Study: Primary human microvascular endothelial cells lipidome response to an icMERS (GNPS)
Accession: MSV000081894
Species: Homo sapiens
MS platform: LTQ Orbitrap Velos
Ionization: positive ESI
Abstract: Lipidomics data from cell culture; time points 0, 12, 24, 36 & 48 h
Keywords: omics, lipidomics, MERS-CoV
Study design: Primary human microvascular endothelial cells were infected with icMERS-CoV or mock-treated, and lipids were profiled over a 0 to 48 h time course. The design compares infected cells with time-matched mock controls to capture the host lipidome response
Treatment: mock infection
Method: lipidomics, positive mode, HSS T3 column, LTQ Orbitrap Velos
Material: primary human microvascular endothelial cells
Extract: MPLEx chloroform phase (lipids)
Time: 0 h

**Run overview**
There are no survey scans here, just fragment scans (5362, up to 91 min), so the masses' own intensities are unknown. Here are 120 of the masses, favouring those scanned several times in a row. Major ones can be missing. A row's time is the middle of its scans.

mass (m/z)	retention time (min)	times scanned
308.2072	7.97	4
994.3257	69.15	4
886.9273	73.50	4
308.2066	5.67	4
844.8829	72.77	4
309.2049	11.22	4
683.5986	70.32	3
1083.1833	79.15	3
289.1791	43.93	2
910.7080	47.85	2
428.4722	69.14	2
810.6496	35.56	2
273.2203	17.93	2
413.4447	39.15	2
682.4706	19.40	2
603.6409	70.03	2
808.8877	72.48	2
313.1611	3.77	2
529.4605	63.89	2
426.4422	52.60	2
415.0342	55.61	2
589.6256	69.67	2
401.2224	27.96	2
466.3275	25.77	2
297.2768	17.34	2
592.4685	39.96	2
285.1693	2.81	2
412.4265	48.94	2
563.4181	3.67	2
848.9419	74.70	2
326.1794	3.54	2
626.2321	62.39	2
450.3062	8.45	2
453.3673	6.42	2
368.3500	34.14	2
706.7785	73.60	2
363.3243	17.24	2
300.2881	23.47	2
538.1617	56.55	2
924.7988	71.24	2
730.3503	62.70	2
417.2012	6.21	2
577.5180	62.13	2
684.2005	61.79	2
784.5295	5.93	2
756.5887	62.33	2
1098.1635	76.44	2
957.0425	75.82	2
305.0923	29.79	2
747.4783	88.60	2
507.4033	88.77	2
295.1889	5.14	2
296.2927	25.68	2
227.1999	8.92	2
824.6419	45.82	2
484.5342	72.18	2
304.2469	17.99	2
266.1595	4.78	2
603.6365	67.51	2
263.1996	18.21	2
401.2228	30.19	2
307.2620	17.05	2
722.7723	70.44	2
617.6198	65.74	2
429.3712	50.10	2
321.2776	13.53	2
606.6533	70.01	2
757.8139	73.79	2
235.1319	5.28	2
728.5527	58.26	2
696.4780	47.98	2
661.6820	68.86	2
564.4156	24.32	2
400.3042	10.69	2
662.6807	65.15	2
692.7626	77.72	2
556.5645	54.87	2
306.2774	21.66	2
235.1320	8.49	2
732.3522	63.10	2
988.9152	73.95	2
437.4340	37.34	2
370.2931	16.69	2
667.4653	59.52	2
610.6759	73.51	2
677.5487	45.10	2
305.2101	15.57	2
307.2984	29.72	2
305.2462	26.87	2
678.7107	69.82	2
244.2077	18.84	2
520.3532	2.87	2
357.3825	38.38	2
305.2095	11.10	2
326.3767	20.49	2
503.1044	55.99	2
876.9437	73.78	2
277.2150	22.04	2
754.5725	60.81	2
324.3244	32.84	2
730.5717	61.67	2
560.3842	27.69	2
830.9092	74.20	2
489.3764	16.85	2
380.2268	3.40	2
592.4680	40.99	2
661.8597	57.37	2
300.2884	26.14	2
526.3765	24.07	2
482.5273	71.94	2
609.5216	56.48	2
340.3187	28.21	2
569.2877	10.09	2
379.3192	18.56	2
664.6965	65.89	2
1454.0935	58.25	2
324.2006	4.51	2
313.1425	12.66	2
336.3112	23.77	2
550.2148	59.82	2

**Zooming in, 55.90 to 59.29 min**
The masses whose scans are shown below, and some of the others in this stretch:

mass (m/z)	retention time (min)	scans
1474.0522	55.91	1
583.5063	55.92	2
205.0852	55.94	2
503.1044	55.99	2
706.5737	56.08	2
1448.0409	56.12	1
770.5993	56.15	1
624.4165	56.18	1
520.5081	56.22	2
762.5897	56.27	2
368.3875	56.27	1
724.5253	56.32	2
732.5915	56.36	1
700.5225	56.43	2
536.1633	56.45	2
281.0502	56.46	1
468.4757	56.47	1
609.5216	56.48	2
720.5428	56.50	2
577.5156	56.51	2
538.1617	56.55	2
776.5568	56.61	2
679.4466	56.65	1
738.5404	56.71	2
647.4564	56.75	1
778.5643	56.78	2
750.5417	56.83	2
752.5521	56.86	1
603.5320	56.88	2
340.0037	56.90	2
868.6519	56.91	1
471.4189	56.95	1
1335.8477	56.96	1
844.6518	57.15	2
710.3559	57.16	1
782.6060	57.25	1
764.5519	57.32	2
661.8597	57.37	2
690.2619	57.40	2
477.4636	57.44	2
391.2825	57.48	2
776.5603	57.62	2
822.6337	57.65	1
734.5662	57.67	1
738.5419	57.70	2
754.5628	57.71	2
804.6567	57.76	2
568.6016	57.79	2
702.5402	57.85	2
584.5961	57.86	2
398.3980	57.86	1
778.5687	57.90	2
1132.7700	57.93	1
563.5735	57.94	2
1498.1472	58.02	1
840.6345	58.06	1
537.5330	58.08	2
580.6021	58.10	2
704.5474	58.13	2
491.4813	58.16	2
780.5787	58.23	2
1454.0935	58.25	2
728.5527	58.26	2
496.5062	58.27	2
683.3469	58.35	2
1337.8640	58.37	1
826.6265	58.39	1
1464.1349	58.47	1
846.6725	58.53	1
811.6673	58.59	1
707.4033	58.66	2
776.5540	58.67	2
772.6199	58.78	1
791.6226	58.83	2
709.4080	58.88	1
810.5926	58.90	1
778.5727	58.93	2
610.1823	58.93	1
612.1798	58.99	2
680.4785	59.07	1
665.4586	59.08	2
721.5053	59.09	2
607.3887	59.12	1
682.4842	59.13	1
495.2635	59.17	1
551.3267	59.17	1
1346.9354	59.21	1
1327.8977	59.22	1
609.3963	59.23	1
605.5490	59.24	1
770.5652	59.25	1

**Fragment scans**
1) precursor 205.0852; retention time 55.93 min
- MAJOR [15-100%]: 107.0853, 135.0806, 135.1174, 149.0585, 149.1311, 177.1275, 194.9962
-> Best ion formula, uncertain: C12H13O3+.

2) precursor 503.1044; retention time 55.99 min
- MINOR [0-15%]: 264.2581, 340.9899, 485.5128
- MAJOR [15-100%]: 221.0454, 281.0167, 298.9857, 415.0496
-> Likely siloxane background ion. A better scan would help confirm this.

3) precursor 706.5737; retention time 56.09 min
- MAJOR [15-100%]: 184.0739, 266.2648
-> ether phosphatidylcholine; PC O-31:0; C39H80NO7P; [M+H]+.
Peak assignments:
  184.0739 C5H15NO4P+

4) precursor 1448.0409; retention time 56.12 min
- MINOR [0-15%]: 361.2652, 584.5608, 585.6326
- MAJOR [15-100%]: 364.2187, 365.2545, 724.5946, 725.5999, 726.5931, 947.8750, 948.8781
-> Best ion formula, uncertain: C82H149N2O14P2+. Another ion of the same compound would help confirm this. Much of the strong signal is not assigned to this ion.

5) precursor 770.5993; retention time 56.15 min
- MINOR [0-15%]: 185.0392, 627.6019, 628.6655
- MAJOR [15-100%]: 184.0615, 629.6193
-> Best ion formula, uncertain: C44H85NO7P+. A better scan would help confirm this.

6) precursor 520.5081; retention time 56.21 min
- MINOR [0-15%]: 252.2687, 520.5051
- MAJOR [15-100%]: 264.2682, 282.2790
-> Lipid: Cer 18:1;O2/16:0 (C34H67NO3, [M+H-H2O]+).
Peak assignments:
  252.2687 C17H34N+
  264.2682 C18H34N+
  282.2790 C18H36NO+
  520.5051 C34H66NO2+ (precursor)

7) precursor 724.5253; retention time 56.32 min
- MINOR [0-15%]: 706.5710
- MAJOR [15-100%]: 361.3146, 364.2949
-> Composition C41H75NO7P+; not identified further. A better scan would help confirm this.
Peak assignments:
  364.2949 C19H43NO3P+

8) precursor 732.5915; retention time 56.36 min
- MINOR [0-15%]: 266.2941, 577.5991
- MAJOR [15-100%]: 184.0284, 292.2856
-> Best ion formula, uncertain: C41H83NO7P+. A better scan would help confirm this.
Peak assignments:
  184.0284 C8H9O3P+•

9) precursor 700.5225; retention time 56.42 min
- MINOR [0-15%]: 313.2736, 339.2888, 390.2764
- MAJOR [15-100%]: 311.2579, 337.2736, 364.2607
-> PE O-34:3, C39H74NO7P, [M+H]+ (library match). Only the total of carbons and double bonds is known.
Peak assignments:
  311.2579 C19H35O3+
  313.2736 C19H37O3+
  337.2736 C21H37O3+
  339.2888 C21H39O3+

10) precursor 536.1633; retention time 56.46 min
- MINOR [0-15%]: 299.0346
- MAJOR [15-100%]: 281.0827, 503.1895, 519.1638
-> Likely siloxane background ion. A better scan would help confirm this.

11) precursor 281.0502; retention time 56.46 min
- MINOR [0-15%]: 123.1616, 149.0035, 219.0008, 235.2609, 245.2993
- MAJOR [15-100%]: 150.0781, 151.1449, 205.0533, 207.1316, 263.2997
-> Best ion formula, uncertain: C13H14ClN2OS+. A better scan would help confirm this. Much of the strong signal is not assigned to this ion.

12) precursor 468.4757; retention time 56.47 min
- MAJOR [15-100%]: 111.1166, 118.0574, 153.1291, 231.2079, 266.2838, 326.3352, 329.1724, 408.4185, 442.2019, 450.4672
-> Best ion formula, uncertain: C30H62NO2+.
Peak assignments:
  111.1166 C8H15+
  266.2838 C18H36N+
  408.4185 C27H54NO+ (loss of C3H8O)
  450.4672 C30H60NO+ (loss of H2O)

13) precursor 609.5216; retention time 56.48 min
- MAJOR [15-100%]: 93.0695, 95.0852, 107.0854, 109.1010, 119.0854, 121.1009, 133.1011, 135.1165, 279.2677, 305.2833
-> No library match. Formula candidates: C41H69O3+ 0.49. Fragments with one fitting formula: 135.1165 C10H15+, 133.1011 C10H13+, 121.1009 C9H13+, 119.0854 C9H11+, 109.1010 C8H13+, 107.0854 C8H11+, 95.0852 C7H11+, 93.0695 C7H9+.

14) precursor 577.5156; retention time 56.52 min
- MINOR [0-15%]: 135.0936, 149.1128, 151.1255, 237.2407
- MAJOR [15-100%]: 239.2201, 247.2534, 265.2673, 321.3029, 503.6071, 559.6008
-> Best ion formula, uncertain: C37H69O4+. A better scan would help confirm this.

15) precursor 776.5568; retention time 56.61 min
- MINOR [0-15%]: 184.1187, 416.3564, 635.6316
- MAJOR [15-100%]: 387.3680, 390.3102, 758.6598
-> Tentatively the lipid PE 40:5 (C45H80NO8P, [M+H-H2O]+).
Peak assignments:
  390.3102 C21H45NO3P+

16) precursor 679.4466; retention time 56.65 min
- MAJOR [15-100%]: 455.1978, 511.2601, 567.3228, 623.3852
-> Ion C42H64O5P+, likely [M+H]+ of C42H63O5P; structure open.
Peak assignments:
  455.1978 C26H32O5P+
  511.2601 C30H40O5P+ (loss of C12H24)
  567.3228 C34H48O5P+ (loss of C8H16)
  623.3852 C38H56O5P+ (loss of C4H8)

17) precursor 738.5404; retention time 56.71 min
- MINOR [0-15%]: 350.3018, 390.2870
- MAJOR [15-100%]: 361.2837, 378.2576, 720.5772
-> Best ion formula, uncertain: C42H77NO7P+.

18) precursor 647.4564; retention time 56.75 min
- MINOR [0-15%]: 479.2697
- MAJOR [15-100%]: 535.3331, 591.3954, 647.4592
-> Likely Irgafos 168, CC(C)(C)c1ccc(OP(Oc2ccc(C(C)(C)C)cc2C(C)(C)C)Oc2ccc(C(C)(C)C)cc2C(C)(C)C)c(C(C)(C)C)c1 (C42H63O3P, [M+H]+). Likely class: Benzene and substituted derivatives.
Chance of each structure for C42H63O3P [M+H]+:
  Irgafos 168, CC(C)(C)c1ccc(OP(Oc2ccc(C(C)(C)C)cc2C(C)(C)C)Oc2ccc(C(C)(C)C)cc2C(C)(C)C)c(C(C)(C)C)c1: 0.83
  something else: 0.17
Peak assignments:
  479.2697 C30H40O3P+ (loss of C12H24)
  535.3331 C34H48O3P+ (loss of C8H16)
  591.3954 C38H56O3P+ (loss of C4H8)
  647.4592 C42H64O3P+ (precursor)

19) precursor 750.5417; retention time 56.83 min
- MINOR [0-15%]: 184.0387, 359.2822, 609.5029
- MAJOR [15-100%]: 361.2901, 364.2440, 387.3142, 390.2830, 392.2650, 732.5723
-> Best ion formula, uncertain: C43H77NO7P+.

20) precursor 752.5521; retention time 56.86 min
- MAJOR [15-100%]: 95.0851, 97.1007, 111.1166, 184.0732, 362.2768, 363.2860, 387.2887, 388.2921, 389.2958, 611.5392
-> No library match. No formula scored well. Fragments with one fitting formula: 111.1166 C8H15+, 97.1007 C7H13+, 95.0851 C7H11+.

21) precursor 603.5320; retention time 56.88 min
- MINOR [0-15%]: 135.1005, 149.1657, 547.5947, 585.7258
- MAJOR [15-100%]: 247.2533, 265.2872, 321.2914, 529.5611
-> Best ion formula, uncertain: C39H71O4+.
Peak assignments:
  135.1005 C6H15O3+
  265.2872 C19H37+

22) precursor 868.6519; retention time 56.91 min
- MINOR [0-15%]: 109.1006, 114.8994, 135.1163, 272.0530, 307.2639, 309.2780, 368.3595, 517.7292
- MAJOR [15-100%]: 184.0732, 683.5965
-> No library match. No formula scored well. Fragments with one fitting formula: 135.1163 C10H15+, 109.1006 C8H13+.

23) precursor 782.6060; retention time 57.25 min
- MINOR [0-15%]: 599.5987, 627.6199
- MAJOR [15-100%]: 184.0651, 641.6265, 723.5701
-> Tentatively the lipid PE 40:2 (C45H86NO8P, [M+H-H2O]+). A better scan would help confirm this.
Peak assignments:
  723.5701 C43H80O6P+ (loss of C2H5NO)

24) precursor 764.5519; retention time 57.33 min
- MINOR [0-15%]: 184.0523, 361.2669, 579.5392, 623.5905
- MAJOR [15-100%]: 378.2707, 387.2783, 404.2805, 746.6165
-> Composition C44H79NO7P+; not identified further. A better scan would help confirm this.

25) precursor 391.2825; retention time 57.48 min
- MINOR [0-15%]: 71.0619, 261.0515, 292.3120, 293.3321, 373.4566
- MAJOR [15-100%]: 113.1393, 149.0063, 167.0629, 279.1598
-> Best ion formula, uncertain: C24H39O4+. A better scan would help confirm this. Much of the strong signal is not assigned to this ion.

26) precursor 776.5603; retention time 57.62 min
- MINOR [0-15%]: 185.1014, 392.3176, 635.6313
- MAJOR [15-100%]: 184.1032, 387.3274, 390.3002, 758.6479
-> Composition C45H79NO7P+; not identified further. Likely class: Glycerophospholipids. A better scan would help confirm this.
Peak assignments:
  390.3002 C24H40NO3+

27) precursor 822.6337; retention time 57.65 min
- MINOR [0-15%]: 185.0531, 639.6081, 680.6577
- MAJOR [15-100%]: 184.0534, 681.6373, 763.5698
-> Best ion formula, uncertain: C48H89NO7P+. A better scan would help confirm this.

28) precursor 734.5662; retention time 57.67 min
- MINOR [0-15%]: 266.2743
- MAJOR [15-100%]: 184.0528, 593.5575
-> Ion C40H81NO8P+, likely [M+H]+ of C40H80NO8P; structure open. Likely class: Glycerophospholipids.

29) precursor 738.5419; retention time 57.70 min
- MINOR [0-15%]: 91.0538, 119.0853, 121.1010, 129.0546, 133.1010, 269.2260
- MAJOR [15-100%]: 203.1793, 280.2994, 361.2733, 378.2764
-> Composition C42H77NO7P+; not identified further. Likely class: Glycerophospholipids.
Peak assignments:
  91.0538 C7H7+
  119.0853 C9H11+
  121.1010 C9H13+
  129.0546 C6H9O3+
  133.1010 C10H13+
  203.1793 C15H23+
  269.2260 C20H29+
  280.2994 C19H38N+
  361.2733 C23H37O3+

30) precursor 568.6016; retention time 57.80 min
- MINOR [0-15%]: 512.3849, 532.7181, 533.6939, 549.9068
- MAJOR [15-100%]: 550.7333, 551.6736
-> Best ion formula, uncertain: C37H78NO2+.

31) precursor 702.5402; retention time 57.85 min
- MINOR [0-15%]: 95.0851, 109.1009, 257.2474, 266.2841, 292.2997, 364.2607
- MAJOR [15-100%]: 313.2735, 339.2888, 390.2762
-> Composition C39H77NO7P+; not identified further. Likely class: Glycerophospholipids.
Peak assignments:
  95.0851 C7H11+
  109.1009 C8H13+
  257.2474 C16H33O2+
  266.2841 C18H36N+
  292.2997 C20H38N+
  313.2735 C19H37O3+
  339.2888 C21H39O3+
  390.2762 C20H41NO4P+

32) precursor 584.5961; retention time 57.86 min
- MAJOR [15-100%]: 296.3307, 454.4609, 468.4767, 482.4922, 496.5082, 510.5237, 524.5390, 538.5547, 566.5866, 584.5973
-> Best ion formula, uncertain: C37H78NO3+.
Peak assignments:
  296.3307 C20H42N+
  454.4609 C29H60NO2+ (loss of C8H18O)
  468.4767 C30H62NO2+ (loss of C7H16O)
  482.4922 C31H64NO2+ (loss of C6H14O)
  496.5082 C32H66NO2+ (loss of C5H12O)
  510.5237 C33H68NO2+ (loss of C4H10O)
  524.5390 C34H70NO2+ (loss of C3H8O)
  538.5547 C35H72NO2+ (loss of C2H6O)
  566.5866 C37H76NO2+ (loss of H2O)
  584.5973 C37H78NO3+ (precursor)

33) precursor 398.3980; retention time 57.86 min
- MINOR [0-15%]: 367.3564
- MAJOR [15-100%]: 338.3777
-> Ion C25H52NO2+, likely [M+H]+ of C25H51NO2; structure open.
Peak assignments:
  338.3777 C23H48N+ (loss of C2H4O2)
  367.3564 C24H47O2+ (loss of CH5N)

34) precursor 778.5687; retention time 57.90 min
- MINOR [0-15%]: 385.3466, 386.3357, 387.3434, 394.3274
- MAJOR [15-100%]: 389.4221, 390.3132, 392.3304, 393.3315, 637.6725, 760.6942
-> Composition C45H81NO7P+; not identified further. Likely class: Glycerophospholipids. A better scan would help confirm this.
Peak assignments:
  385.3466 C27H45O+
  392.3304 C28H42N+

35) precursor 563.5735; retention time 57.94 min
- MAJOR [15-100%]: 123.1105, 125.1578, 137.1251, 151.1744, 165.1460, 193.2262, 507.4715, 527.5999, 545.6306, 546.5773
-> Composition C38H75O2+; not identified further. A better scan would help confirm this. Much of the strong signal is not assigned to this ion.

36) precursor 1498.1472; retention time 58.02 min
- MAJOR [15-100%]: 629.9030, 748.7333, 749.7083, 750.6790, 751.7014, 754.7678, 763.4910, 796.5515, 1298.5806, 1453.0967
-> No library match. No formula scored well. Precursor loses C2H7N to 1453.0967.

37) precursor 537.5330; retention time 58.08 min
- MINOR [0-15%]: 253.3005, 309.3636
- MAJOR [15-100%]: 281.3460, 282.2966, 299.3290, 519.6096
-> Composition C34H69N2O2+; not identified further. A better scan would help confirm this. Much of the strong signal is not assigned to this ion.

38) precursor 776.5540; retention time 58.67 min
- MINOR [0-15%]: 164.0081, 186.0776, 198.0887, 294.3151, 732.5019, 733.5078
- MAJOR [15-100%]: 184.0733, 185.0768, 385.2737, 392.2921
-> Composition C45H79NO7P+; not identified further. Likely class: Glycerophospholipids.
Peak assignments:
  184.0733 C5H15NO4P+
  198.0887 C6H17NO4P+
  294.3151 C20H40N+
  385.2737 C25H37O3+

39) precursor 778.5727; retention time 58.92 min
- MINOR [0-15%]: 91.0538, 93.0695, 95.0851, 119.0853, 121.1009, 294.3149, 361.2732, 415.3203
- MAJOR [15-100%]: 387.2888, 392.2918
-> Composition C45H81NO7P+; not identified further. Likely class: Glycerophospholipids.
Peak assignments:
  91.0538 C7H7+
  93.0695 C7H9+
  95.0851 C7H11+
  119.0853 C9H11+
  121.1009 C9H13+
  294.3149 C20H40N+
  361.2732 C23H37O3+
  387.2888 C25H39O3+
  415.3203 C27H43O3+

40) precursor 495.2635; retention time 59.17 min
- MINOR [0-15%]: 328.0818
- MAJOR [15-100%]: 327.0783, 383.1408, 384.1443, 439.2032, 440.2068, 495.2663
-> Composition C30H40O4P+; not identified further. Likely class: Organic phosphoric acids and derivatives.
Peak assignments:
  327.0783 C18H16O4P+ (loss of C12H24)
  383.1408 C22H24O4P+ (loss of C8H16)
  439.2032 C26H32O4P+ (loss of C4H8)
  495.2663 C30H40O4P+ (precursor)

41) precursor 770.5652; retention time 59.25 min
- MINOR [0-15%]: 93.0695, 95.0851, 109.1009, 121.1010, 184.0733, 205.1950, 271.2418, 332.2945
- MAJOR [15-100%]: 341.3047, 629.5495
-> Composition C43H81NO8P+; not identified further. Likely class: Glycerophospholipids.
Peak assignments:
  93.0695 C7H9+
  95.0851 C7H11+
  109.1009 C8H13+
  121.1010 C9H13+
  184.0733 C5H15NO4P+
  205.1950 C15H25+
  271.2418 C20H31+
  332.2945 C22H38NO+
  341.3047 C21H41O3+
  629.5495 C41H73O4+ (loss of C2H8NO4P)

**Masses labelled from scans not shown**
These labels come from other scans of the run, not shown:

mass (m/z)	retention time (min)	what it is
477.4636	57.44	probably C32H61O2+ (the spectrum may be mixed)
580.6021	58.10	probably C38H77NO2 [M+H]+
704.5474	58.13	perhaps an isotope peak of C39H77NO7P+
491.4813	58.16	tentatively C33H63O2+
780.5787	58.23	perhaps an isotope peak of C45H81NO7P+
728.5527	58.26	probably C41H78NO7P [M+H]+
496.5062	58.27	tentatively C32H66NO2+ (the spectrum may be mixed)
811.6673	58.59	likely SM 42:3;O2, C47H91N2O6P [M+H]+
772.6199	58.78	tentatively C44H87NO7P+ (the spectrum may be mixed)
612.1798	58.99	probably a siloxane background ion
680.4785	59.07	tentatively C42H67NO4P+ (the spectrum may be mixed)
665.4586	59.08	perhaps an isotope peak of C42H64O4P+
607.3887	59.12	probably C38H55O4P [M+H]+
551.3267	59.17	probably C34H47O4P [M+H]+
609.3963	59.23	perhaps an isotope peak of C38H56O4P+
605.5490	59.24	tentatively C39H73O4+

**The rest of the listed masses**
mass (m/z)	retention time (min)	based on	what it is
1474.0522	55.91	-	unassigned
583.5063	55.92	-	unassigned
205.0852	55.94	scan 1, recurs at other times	tentatively C12H13O3+ (perhaps background, or a peak's tail)
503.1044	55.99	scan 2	probably a siloxane background ion
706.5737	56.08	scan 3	PC O-31:0, C39H80NO7P [M+H]+
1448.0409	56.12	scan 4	tentatively C82H149N2O14P2+ (the spectrum may be mixed)
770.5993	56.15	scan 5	tentatively C44H85NO7P+
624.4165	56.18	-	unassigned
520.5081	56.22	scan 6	Cer 18:1;O2/16:0, C34H67NO3 [M+H-H2O]+
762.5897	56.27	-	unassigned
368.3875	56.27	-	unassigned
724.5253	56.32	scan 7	probably C41H75NO7P+
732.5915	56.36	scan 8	tentatively C41H83NO7P+
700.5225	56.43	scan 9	putatively PE O-34:3, C39H74NO7P [M+H]+
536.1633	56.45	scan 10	probably a siloxane background ion
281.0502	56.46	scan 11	tentatively C13H14ClN2OS+ (the spectrum may be mixed)
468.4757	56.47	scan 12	tentatively C30H62NO2+
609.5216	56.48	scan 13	unassigned
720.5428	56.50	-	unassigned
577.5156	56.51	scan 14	tentatively C37H69O4+
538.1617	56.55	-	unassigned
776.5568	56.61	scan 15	tentatively PE 40:5, C45H80NO8P [M+H-H2O]+
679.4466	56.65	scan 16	probably C42H63O5P [M+H]+
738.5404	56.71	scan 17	tentatively C42H77NO7P+
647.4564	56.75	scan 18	likely Irgafos 168, C42H63O3P [M+H]+, usually a lab contaminant
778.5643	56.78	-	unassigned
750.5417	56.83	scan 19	tentatively C43H77NO7P+
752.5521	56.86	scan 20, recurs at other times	unassigned (perhaps background, or a peak's tail)
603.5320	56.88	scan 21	tentatively C39H71O4+
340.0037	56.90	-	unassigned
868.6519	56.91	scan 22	unassigned
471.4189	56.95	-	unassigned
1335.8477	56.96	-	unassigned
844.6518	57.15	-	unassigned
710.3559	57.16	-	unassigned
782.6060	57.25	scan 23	tentatively PE 40:2, C45H86NO8P [M+H-H2O]+
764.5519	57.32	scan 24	probably C44H79NO7P+
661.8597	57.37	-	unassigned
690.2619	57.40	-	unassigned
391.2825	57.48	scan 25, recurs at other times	tentatively C24H39O4+ (the spectrum may be mixed) (perhaps background, or a peak's tail)
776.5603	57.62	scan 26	probably C45H79NO7P+
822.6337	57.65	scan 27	tentatively C48H89NO7P+
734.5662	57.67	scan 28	probably C40H80NO8P [M+H]+
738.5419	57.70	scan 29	C42H77NO7P+
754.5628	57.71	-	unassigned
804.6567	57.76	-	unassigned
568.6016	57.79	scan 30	tentatively C37H78NO2+
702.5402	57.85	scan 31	C39H77NO7P+
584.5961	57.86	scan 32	tentatively C37H78NO3+
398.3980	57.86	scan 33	probably C25H51NO2 [M+H]+
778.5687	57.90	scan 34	probably C45H81NO7P+
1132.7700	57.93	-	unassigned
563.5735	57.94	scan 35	probably C38H75O2+ (the spectrum may be mixed)
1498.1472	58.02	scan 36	unassigned
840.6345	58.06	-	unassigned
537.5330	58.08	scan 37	probably C34H69N2O2+ (the spectrum may be mixed)
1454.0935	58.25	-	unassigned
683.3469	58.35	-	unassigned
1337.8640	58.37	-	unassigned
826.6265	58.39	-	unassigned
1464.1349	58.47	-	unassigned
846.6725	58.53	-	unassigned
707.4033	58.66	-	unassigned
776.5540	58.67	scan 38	C45H79NO7P+
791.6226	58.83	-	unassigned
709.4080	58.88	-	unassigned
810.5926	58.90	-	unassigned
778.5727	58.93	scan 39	C45H81NO7P+
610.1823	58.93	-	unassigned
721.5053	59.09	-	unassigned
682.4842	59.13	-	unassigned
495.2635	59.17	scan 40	C30H40O4P+
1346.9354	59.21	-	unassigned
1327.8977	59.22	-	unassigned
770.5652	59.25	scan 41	C43H81NO8P+